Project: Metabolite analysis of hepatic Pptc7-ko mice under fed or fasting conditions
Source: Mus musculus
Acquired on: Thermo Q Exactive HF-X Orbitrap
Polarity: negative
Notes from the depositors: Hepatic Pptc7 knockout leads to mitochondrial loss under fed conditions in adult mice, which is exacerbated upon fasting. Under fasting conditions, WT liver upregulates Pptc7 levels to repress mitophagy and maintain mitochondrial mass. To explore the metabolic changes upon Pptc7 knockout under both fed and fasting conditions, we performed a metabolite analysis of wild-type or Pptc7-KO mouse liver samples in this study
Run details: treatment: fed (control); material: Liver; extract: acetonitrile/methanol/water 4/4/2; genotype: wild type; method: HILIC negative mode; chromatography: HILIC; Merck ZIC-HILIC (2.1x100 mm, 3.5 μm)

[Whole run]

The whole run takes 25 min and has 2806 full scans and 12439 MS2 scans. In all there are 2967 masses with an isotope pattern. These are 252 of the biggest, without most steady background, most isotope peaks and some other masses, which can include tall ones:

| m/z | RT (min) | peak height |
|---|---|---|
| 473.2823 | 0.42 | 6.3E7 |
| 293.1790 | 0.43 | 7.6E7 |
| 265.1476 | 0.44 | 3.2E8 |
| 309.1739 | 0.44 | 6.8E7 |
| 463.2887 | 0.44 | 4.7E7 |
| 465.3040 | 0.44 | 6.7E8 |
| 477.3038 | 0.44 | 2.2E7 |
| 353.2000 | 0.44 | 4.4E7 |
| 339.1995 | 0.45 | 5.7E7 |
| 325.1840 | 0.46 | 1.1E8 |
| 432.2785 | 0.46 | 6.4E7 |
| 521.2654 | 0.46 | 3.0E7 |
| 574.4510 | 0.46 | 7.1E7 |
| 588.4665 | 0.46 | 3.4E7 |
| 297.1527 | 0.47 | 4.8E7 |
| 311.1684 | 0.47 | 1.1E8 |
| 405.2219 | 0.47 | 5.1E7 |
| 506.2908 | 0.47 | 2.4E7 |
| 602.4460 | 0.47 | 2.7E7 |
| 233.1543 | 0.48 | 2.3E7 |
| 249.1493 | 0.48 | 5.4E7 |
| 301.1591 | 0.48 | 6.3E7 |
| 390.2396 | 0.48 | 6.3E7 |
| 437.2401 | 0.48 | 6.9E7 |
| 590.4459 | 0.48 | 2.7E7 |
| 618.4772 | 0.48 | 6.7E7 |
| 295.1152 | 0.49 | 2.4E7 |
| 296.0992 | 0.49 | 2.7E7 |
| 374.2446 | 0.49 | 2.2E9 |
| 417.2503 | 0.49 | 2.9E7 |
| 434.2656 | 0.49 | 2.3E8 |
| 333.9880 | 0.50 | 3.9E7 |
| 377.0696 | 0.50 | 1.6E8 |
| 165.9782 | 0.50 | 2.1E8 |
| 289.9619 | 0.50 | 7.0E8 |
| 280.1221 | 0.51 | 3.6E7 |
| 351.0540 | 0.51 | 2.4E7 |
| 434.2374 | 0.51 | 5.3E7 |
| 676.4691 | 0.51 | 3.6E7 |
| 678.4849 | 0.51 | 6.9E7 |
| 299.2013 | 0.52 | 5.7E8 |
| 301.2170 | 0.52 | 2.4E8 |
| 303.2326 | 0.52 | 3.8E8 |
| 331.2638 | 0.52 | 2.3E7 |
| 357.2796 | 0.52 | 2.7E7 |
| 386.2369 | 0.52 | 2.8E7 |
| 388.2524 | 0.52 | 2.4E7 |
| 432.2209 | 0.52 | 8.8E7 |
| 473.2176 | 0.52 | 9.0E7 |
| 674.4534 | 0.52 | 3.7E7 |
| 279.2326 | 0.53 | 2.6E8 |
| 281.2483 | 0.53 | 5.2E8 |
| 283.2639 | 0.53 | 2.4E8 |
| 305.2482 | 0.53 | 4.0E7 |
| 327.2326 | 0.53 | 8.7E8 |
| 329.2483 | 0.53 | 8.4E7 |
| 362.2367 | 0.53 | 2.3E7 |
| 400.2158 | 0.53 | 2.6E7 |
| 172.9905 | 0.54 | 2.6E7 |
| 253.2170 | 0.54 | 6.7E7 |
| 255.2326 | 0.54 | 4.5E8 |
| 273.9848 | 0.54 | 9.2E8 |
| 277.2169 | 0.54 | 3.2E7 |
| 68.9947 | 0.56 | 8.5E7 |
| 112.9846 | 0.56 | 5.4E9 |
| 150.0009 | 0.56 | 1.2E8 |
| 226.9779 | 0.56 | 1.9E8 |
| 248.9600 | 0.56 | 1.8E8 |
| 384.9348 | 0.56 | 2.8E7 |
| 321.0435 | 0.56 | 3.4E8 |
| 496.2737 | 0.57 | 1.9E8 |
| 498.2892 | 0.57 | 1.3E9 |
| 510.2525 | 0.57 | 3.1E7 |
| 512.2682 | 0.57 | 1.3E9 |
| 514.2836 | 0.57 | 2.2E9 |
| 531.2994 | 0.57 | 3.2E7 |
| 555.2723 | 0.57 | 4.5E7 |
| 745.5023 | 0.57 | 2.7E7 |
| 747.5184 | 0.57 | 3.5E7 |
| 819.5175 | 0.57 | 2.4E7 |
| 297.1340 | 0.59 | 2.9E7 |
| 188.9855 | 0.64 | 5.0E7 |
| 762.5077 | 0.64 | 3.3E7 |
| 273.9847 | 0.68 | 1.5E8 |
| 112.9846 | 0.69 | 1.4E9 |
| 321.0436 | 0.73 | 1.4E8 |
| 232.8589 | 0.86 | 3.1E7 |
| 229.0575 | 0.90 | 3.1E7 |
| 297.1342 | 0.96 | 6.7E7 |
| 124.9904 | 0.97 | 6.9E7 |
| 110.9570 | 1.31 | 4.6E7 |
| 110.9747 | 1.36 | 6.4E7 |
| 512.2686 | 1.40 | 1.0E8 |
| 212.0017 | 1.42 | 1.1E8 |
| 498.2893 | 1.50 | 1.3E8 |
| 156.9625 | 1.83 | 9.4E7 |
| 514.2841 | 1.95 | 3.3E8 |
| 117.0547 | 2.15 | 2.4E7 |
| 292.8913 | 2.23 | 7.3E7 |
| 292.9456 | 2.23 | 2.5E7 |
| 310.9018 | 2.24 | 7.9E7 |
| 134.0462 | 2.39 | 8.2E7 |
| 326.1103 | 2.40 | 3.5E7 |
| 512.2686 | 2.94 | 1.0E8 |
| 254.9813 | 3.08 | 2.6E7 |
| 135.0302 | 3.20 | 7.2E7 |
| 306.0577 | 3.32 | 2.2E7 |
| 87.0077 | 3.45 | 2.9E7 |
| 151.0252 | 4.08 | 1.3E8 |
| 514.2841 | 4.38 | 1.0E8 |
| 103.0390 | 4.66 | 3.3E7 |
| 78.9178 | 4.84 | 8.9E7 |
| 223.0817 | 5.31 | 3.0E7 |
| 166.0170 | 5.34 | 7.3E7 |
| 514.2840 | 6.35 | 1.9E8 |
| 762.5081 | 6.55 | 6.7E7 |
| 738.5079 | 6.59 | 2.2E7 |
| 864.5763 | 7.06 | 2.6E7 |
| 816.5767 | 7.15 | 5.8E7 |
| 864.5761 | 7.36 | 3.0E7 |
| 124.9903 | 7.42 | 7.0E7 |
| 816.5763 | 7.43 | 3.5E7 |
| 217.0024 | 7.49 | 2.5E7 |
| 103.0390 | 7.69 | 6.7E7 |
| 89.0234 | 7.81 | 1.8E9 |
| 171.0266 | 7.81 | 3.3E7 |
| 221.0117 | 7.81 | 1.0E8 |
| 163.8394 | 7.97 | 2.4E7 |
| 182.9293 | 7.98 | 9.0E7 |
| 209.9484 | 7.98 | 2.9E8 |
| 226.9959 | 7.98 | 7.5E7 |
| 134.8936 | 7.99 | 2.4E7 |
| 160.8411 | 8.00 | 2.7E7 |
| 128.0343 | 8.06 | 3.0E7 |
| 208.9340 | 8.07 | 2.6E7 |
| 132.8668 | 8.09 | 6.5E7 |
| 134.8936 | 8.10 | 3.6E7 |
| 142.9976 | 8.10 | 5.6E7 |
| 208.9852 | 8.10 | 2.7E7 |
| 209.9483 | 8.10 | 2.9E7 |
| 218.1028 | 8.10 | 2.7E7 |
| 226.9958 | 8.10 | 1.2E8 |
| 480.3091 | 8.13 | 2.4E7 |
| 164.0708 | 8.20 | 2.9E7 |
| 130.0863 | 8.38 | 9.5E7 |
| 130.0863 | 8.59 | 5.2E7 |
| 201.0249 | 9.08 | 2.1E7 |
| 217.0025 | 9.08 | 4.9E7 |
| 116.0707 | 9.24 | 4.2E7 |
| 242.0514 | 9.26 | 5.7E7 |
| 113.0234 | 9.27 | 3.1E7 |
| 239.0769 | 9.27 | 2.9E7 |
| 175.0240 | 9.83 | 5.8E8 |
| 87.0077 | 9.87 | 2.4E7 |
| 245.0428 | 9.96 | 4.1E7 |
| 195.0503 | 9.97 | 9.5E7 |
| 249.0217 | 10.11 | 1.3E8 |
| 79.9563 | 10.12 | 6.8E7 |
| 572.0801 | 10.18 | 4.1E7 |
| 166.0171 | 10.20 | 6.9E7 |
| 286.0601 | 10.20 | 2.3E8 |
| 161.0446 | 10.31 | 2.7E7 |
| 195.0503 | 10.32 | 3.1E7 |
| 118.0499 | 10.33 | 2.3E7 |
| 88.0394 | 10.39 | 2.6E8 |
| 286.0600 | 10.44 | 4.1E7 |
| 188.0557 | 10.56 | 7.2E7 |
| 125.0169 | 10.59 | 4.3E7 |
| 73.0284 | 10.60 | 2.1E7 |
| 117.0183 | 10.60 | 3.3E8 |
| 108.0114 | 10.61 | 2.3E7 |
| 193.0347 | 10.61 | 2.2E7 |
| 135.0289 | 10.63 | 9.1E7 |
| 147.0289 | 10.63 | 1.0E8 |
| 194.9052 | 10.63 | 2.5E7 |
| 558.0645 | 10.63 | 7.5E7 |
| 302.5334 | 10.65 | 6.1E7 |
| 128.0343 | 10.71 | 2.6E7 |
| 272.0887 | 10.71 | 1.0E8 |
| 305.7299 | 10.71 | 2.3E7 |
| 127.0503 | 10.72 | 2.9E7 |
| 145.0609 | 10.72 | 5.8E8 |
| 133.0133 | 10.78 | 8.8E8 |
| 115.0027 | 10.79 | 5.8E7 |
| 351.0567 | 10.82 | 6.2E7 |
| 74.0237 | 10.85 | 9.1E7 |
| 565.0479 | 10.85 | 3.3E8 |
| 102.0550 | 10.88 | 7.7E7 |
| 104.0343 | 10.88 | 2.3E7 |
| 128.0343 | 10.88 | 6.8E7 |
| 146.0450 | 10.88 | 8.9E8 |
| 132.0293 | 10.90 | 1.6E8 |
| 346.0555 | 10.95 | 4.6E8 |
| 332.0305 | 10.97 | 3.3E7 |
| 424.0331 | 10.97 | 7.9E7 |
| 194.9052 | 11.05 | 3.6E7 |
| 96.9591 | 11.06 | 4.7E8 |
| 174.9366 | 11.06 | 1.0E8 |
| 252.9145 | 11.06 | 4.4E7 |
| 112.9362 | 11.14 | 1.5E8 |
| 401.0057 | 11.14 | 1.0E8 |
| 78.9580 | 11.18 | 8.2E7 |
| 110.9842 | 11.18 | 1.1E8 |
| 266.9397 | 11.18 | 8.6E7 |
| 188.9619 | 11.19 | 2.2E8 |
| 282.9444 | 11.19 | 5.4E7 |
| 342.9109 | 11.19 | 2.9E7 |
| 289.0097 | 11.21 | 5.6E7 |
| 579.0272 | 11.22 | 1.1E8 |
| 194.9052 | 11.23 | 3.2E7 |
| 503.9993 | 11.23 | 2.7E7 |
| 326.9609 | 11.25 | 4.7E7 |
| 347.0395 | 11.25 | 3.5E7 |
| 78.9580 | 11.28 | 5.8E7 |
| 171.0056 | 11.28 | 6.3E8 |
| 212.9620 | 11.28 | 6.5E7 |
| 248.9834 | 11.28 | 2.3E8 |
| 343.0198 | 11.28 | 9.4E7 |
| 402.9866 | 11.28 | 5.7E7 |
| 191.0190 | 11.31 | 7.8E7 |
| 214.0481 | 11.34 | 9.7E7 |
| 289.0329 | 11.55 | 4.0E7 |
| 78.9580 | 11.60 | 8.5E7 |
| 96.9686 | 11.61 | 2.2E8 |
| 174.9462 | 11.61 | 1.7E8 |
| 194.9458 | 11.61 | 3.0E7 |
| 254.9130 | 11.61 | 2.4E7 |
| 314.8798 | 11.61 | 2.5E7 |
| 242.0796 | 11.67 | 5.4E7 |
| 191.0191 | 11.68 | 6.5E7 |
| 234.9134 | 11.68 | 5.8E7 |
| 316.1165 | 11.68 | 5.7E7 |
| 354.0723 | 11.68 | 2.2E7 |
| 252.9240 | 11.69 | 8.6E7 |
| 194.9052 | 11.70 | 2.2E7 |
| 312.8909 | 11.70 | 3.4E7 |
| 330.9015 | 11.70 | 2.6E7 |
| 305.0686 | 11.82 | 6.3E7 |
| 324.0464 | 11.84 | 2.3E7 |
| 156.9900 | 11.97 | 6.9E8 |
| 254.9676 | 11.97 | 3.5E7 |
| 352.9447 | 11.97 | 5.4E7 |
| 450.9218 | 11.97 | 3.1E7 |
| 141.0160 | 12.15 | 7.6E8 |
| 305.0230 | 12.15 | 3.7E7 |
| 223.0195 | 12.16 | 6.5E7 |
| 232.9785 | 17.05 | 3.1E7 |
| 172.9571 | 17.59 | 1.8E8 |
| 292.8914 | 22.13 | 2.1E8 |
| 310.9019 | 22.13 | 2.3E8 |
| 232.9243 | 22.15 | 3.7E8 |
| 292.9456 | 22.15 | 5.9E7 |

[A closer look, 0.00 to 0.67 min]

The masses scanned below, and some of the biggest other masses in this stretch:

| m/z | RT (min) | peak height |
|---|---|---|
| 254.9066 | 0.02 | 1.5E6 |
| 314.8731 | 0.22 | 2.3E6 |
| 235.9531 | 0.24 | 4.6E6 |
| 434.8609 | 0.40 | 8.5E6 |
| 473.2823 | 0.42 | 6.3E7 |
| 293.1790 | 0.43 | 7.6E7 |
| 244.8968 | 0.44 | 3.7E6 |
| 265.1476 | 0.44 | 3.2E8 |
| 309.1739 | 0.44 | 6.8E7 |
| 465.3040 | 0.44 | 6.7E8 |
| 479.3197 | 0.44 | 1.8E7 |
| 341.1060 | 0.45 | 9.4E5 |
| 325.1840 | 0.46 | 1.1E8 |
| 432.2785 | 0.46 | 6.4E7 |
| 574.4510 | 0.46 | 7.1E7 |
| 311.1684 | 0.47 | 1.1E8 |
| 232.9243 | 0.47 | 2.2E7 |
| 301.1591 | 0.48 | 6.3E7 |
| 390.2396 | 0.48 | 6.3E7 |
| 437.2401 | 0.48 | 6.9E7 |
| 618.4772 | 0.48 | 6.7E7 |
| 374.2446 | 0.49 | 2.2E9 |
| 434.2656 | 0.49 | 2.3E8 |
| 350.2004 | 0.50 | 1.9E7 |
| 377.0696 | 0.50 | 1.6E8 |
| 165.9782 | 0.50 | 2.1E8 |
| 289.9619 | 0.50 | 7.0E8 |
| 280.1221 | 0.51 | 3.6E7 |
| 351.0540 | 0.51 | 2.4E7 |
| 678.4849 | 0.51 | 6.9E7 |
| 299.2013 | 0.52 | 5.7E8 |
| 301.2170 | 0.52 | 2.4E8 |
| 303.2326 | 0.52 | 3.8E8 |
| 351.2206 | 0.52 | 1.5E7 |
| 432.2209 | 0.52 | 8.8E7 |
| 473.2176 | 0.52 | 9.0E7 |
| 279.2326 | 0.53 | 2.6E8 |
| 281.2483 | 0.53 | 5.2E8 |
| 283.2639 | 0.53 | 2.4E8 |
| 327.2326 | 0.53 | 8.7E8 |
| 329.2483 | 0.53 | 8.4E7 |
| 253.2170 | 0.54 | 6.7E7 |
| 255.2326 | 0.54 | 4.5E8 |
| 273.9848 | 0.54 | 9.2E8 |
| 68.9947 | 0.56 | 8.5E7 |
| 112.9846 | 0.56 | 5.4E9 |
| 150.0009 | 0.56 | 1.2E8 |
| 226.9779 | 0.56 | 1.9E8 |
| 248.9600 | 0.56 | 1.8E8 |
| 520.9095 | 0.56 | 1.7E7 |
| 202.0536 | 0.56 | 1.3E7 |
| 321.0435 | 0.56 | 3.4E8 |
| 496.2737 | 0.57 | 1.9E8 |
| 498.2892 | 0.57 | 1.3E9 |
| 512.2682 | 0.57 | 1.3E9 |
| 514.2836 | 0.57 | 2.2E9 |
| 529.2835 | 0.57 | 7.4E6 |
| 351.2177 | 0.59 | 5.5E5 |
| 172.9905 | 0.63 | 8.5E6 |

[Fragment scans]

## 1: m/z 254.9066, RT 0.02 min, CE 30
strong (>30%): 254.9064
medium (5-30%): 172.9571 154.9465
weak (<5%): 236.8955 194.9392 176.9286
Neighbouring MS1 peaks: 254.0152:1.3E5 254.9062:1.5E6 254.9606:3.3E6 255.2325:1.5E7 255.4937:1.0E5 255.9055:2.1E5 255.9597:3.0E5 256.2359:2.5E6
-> Reads as inorganic or metal-containing ion. The spectrum may be mixed.

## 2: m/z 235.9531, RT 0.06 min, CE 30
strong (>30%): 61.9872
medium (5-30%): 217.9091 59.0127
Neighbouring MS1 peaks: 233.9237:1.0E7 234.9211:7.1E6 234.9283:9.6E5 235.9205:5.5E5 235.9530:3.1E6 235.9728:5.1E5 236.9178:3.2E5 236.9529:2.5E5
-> Formula candidates: C7H4Cl2NO4-, score 0.10.

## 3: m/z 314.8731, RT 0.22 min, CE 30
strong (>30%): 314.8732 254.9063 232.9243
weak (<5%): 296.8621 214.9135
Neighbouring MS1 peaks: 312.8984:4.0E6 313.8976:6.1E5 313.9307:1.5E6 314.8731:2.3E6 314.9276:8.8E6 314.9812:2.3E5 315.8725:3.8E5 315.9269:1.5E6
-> Reads as inorganic or metal-containing ion. The spectrum may be mixed.

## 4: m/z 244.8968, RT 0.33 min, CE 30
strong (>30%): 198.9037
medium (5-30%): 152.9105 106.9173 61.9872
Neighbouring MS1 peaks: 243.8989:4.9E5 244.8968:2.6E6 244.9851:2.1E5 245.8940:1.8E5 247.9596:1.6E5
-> Reads as inorganic or metal-containing ion.

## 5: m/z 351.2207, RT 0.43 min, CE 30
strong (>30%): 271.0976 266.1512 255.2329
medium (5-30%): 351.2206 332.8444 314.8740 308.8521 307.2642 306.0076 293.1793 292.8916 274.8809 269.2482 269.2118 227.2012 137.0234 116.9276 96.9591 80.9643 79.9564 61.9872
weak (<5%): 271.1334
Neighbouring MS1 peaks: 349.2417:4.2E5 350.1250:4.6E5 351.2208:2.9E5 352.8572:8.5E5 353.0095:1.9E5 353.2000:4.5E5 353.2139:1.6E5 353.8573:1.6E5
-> Best ion formula, uncertain: C17H35O5S-. This ion alone may not settle the call.

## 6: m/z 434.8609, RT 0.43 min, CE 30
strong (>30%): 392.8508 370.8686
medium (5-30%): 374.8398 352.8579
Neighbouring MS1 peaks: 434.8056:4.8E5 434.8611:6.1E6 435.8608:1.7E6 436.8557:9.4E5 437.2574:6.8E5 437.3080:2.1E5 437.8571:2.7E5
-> Reads as inorganic or metal-containing ion.

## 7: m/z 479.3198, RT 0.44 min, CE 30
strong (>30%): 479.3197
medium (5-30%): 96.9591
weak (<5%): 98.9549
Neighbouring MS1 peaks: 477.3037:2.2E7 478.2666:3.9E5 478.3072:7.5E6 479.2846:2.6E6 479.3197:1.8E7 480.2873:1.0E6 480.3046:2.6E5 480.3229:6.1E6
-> Best ion formula, uncertain: C28H47O4S-. Class: Steroids and steroid derivatives.
Peaks: 96.9591 HO4S-; 479.3197 C28H47O4S- precursor
Ranked candidates for C28H48O4S [M-H]-: CC(C)C(C)CCC(C)C1CCC2C3CC=C4CC(OS(=O)(=O)O)CCC4(C)C3CCC12C: 11%; other: 89%

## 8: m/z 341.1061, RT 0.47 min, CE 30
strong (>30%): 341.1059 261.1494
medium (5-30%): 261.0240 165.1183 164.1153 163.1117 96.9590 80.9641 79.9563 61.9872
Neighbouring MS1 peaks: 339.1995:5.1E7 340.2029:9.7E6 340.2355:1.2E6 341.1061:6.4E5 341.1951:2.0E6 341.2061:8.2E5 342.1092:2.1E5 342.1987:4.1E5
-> The ion is C16H21O6S-. The spectrum may be mixed.

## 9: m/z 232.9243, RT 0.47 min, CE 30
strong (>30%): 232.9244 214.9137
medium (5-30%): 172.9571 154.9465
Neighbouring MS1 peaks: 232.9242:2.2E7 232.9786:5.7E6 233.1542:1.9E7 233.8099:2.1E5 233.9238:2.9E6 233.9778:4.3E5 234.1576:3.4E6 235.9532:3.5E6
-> Reads as inorganic or metal-containing ion. The spectrum may be mixed.

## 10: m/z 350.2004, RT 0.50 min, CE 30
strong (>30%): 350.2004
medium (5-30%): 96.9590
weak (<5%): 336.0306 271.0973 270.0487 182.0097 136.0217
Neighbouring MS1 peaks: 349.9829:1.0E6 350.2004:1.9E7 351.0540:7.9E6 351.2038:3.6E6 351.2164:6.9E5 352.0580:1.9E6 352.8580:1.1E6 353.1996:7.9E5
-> Best ion formula, uncertain: C16H32NO5S-.
Peaks: 96.9590 HO4S-; 136.0217 C7H6NS-; 350.2004 C16H32NO5S- precursor

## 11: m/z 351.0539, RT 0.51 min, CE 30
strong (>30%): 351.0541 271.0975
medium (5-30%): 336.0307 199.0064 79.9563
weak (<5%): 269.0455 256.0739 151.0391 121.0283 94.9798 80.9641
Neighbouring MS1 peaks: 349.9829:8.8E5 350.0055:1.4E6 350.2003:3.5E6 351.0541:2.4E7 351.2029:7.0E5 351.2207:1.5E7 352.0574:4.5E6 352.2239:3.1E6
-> Ion C16H15O7S-, likely [M-H]- of C16H16O7S; structure open.

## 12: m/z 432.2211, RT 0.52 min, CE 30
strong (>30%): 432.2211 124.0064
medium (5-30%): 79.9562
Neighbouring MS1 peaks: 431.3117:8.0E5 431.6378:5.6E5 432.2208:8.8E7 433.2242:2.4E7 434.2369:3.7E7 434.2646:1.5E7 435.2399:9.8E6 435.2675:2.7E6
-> Formula candidates: C24H34NO4S-, score 0.90. The first would be C24H35NO4S as [M-H]-.

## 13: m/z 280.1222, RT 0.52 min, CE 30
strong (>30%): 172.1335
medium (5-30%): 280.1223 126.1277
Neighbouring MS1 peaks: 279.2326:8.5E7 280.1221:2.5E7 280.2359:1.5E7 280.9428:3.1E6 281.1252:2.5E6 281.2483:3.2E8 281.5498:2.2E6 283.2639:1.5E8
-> Best ion formula, uncertain: C11H22NO5S-.
Peaks: 126.1277 C8H16N- loss of C3H6O5S; 172.1335 C9H18NO2- loss of C2H4O3S; 280.1223 C11H22NO5S- precursor

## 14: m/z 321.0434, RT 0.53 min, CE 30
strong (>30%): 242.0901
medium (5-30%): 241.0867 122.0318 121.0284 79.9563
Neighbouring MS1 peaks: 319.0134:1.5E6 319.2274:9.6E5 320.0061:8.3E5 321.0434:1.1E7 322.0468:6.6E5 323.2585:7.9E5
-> Ion C15H13O6S-, likely [M-H]- of C15H14O6S; structure open. Some main peaks are unassigned, so the spectrum may be mixed.

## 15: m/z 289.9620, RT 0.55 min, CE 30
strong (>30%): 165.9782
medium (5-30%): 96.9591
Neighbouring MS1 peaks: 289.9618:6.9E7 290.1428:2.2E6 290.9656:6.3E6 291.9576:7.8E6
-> Ion C9H8NO4S3-, likely [M-H]- of C9H9NO4S3; structure open. Class: Benzothiazoles.
Peaks: 96.9591 HO4S- loss of C9H7NS2; 165.9782 C7H4NS2- loss of C2H4O4S
Ranked candidates for C9H9NO4S3 [M-H]-: O=S(=O)(O)OCCSc1nc2ccccc2s1 (in silico): 21%; other: 79%

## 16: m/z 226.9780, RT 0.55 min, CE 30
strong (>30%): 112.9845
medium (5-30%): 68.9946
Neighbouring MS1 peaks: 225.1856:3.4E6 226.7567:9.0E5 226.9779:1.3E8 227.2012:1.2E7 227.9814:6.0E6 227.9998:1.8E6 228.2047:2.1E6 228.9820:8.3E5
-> Best ion formula, uncertain: C4HF6O4-.
Peaks: 68.9946 CF3- loss of C3HF3O4; 112.9845 C2F3O2- loss of C2HF3O2

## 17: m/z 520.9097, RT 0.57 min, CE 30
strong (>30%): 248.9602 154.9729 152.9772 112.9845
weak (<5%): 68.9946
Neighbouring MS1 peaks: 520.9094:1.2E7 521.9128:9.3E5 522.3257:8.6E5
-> Reads as inorganic or metal-containing ion.

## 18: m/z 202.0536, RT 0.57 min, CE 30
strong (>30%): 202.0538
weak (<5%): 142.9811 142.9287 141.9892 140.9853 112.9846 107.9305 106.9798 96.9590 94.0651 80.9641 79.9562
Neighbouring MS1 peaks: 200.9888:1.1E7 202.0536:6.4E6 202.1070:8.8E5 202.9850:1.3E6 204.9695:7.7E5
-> Formula candidates: C8H12NO3S-, score 0.38.

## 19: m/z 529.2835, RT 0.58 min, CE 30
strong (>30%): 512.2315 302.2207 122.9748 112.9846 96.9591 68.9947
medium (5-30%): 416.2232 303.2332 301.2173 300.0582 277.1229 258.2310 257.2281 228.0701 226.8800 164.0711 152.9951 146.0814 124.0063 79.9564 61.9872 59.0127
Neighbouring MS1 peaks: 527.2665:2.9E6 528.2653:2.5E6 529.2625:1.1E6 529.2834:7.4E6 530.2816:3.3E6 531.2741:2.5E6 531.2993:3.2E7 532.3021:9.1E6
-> Unassigned.

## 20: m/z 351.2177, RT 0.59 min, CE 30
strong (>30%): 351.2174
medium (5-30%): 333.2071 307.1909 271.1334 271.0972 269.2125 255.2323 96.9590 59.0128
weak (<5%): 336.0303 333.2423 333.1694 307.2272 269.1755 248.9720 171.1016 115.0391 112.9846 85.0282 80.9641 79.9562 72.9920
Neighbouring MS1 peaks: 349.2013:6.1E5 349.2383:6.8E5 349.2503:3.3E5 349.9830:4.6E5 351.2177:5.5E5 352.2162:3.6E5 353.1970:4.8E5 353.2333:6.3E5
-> Best ion formula, uncertain: C20H31O5-.

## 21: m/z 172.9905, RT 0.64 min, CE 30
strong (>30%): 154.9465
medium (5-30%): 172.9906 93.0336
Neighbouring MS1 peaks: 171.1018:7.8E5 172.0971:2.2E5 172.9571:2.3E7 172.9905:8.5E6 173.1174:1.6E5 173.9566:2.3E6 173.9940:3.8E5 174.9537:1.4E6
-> The ion is C6H5O4S-. Some main peaks are unassigned, so the spectrum may be mixed. The spectrum may be mixed.

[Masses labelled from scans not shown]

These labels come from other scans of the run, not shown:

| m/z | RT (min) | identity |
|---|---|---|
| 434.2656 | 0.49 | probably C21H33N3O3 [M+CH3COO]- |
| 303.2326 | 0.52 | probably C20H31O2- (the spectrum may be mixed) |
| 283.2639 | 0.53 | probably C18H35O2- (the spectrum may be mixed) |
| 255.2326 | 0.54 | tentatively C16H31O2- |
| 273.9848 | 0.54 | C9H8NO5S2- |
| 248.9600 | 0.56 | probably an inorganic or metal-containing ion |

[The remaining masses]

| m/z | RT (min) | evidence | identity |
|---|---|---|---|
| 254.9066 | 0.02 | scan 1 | probably an inorganic or metal-containing ion |
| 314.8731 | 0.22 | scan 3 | probably an inorganic or metal-containing ion |
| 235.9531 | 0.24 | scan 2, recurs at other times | unassigned (perhaps background, or a peak's tail) |
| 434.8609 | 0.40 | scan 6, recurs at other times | probably an inorganic or metal-containing ion (perhaps background, or a peak's tail) |
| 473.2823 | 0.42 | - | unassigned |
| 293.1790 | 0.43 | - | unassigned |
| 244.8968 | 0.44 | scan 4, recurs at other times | probably an inorganic or metal-containing ion (perhaps background, or a peak's tail) |
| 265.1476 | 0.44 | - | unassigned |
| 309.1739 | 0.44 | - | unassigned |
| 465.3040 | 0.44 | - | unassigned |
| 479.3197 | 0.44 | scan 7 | tentatively C28H47O4S- |
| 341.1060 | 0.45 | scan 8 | probably C16H21O6S- (the spectrum may be mixed) |
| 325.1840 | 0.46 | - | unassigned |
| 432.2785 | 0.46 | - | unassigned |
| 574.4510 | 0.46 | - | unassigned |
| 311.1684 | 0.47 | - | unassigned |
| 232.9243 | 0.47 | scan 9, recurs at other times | probably an inorganic or metal-containing ion (perhaps background, or a peak's tail) |
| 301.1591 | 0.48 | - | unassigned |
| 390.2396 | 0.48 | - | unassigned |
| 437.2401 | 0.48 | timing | probably [M+NO3]- of the molecule that gives 434.2656 (C21H33N3O3) |
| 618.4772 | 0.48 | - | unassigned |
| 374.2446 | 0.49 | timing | probably [M-H]- of the molecule that gives 434.2656 (C21H33N3O3) |
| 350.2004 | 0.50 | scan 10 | tentatively C16H32NO5S- |
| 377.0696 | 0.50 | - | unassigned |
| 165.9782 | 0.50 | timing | probably an in-source fragment of the molecule that gives 289.9619 (C9H9NO4S3) |
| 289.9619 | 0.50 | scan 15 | probably C9H9NO4S3 [M-H]- |
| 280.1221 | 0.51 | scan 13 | tentatively C11H22NO5S- |
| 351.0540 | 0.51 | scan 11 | probably C16H16O7S [M-H]- |
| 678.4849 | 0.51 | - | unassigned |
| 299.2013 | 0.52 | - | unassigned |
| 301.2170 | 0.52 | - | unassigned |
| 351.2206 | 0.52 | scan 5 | tentatively C17H35O5S- |
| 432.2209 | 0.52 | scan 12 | unassigned |
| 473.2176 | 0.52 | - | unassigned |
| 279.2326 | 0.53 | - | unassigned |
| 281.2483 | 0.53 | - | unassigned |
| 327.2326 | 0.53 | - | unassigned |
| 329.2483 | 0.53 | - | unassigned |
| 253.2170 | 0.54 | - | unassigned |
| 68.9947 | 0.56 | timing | probably an in-source fragment of the molecule that gives 226.9779 (tentatively C4HF6O4-) |
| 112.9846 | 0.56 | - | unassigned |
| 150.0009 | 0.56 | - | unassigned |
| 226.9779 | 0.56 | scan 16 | tentatively C4HF6O4- |
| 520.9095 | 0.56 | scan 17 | probably an inorganic or metal-containing ion |
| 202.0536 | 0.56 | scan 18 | unassigned |
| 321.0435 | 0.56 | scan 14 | probably C15H14O6S [M-H]- (the spectrum may be mixed) |
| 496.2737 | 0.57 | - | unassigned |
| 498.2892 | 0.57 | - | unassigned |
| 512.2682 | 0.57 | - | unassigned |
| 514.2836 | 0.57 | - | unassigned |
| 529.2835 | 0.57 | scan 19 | unassigned |
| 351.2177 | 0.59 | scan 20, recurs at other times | tentatively C20H31O5- (perhaps background, or a peak's tail) |
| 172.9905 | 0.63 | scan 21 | probably C6H5O4S- (the spectrum may be mixed) |

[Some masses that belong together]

- At 0.49 min, 3 masses probably come from one molecule, C21H33N3O3: 434.2656 [M+CH3COO]-, 374.2446 [M-H]- and 437.2401 [M+NO3]-.
- At 0.50 min, 2 masses probably come from one molecule, C9H9NO4S3: 289.9619 [M-H]- and 165.9782 fragment.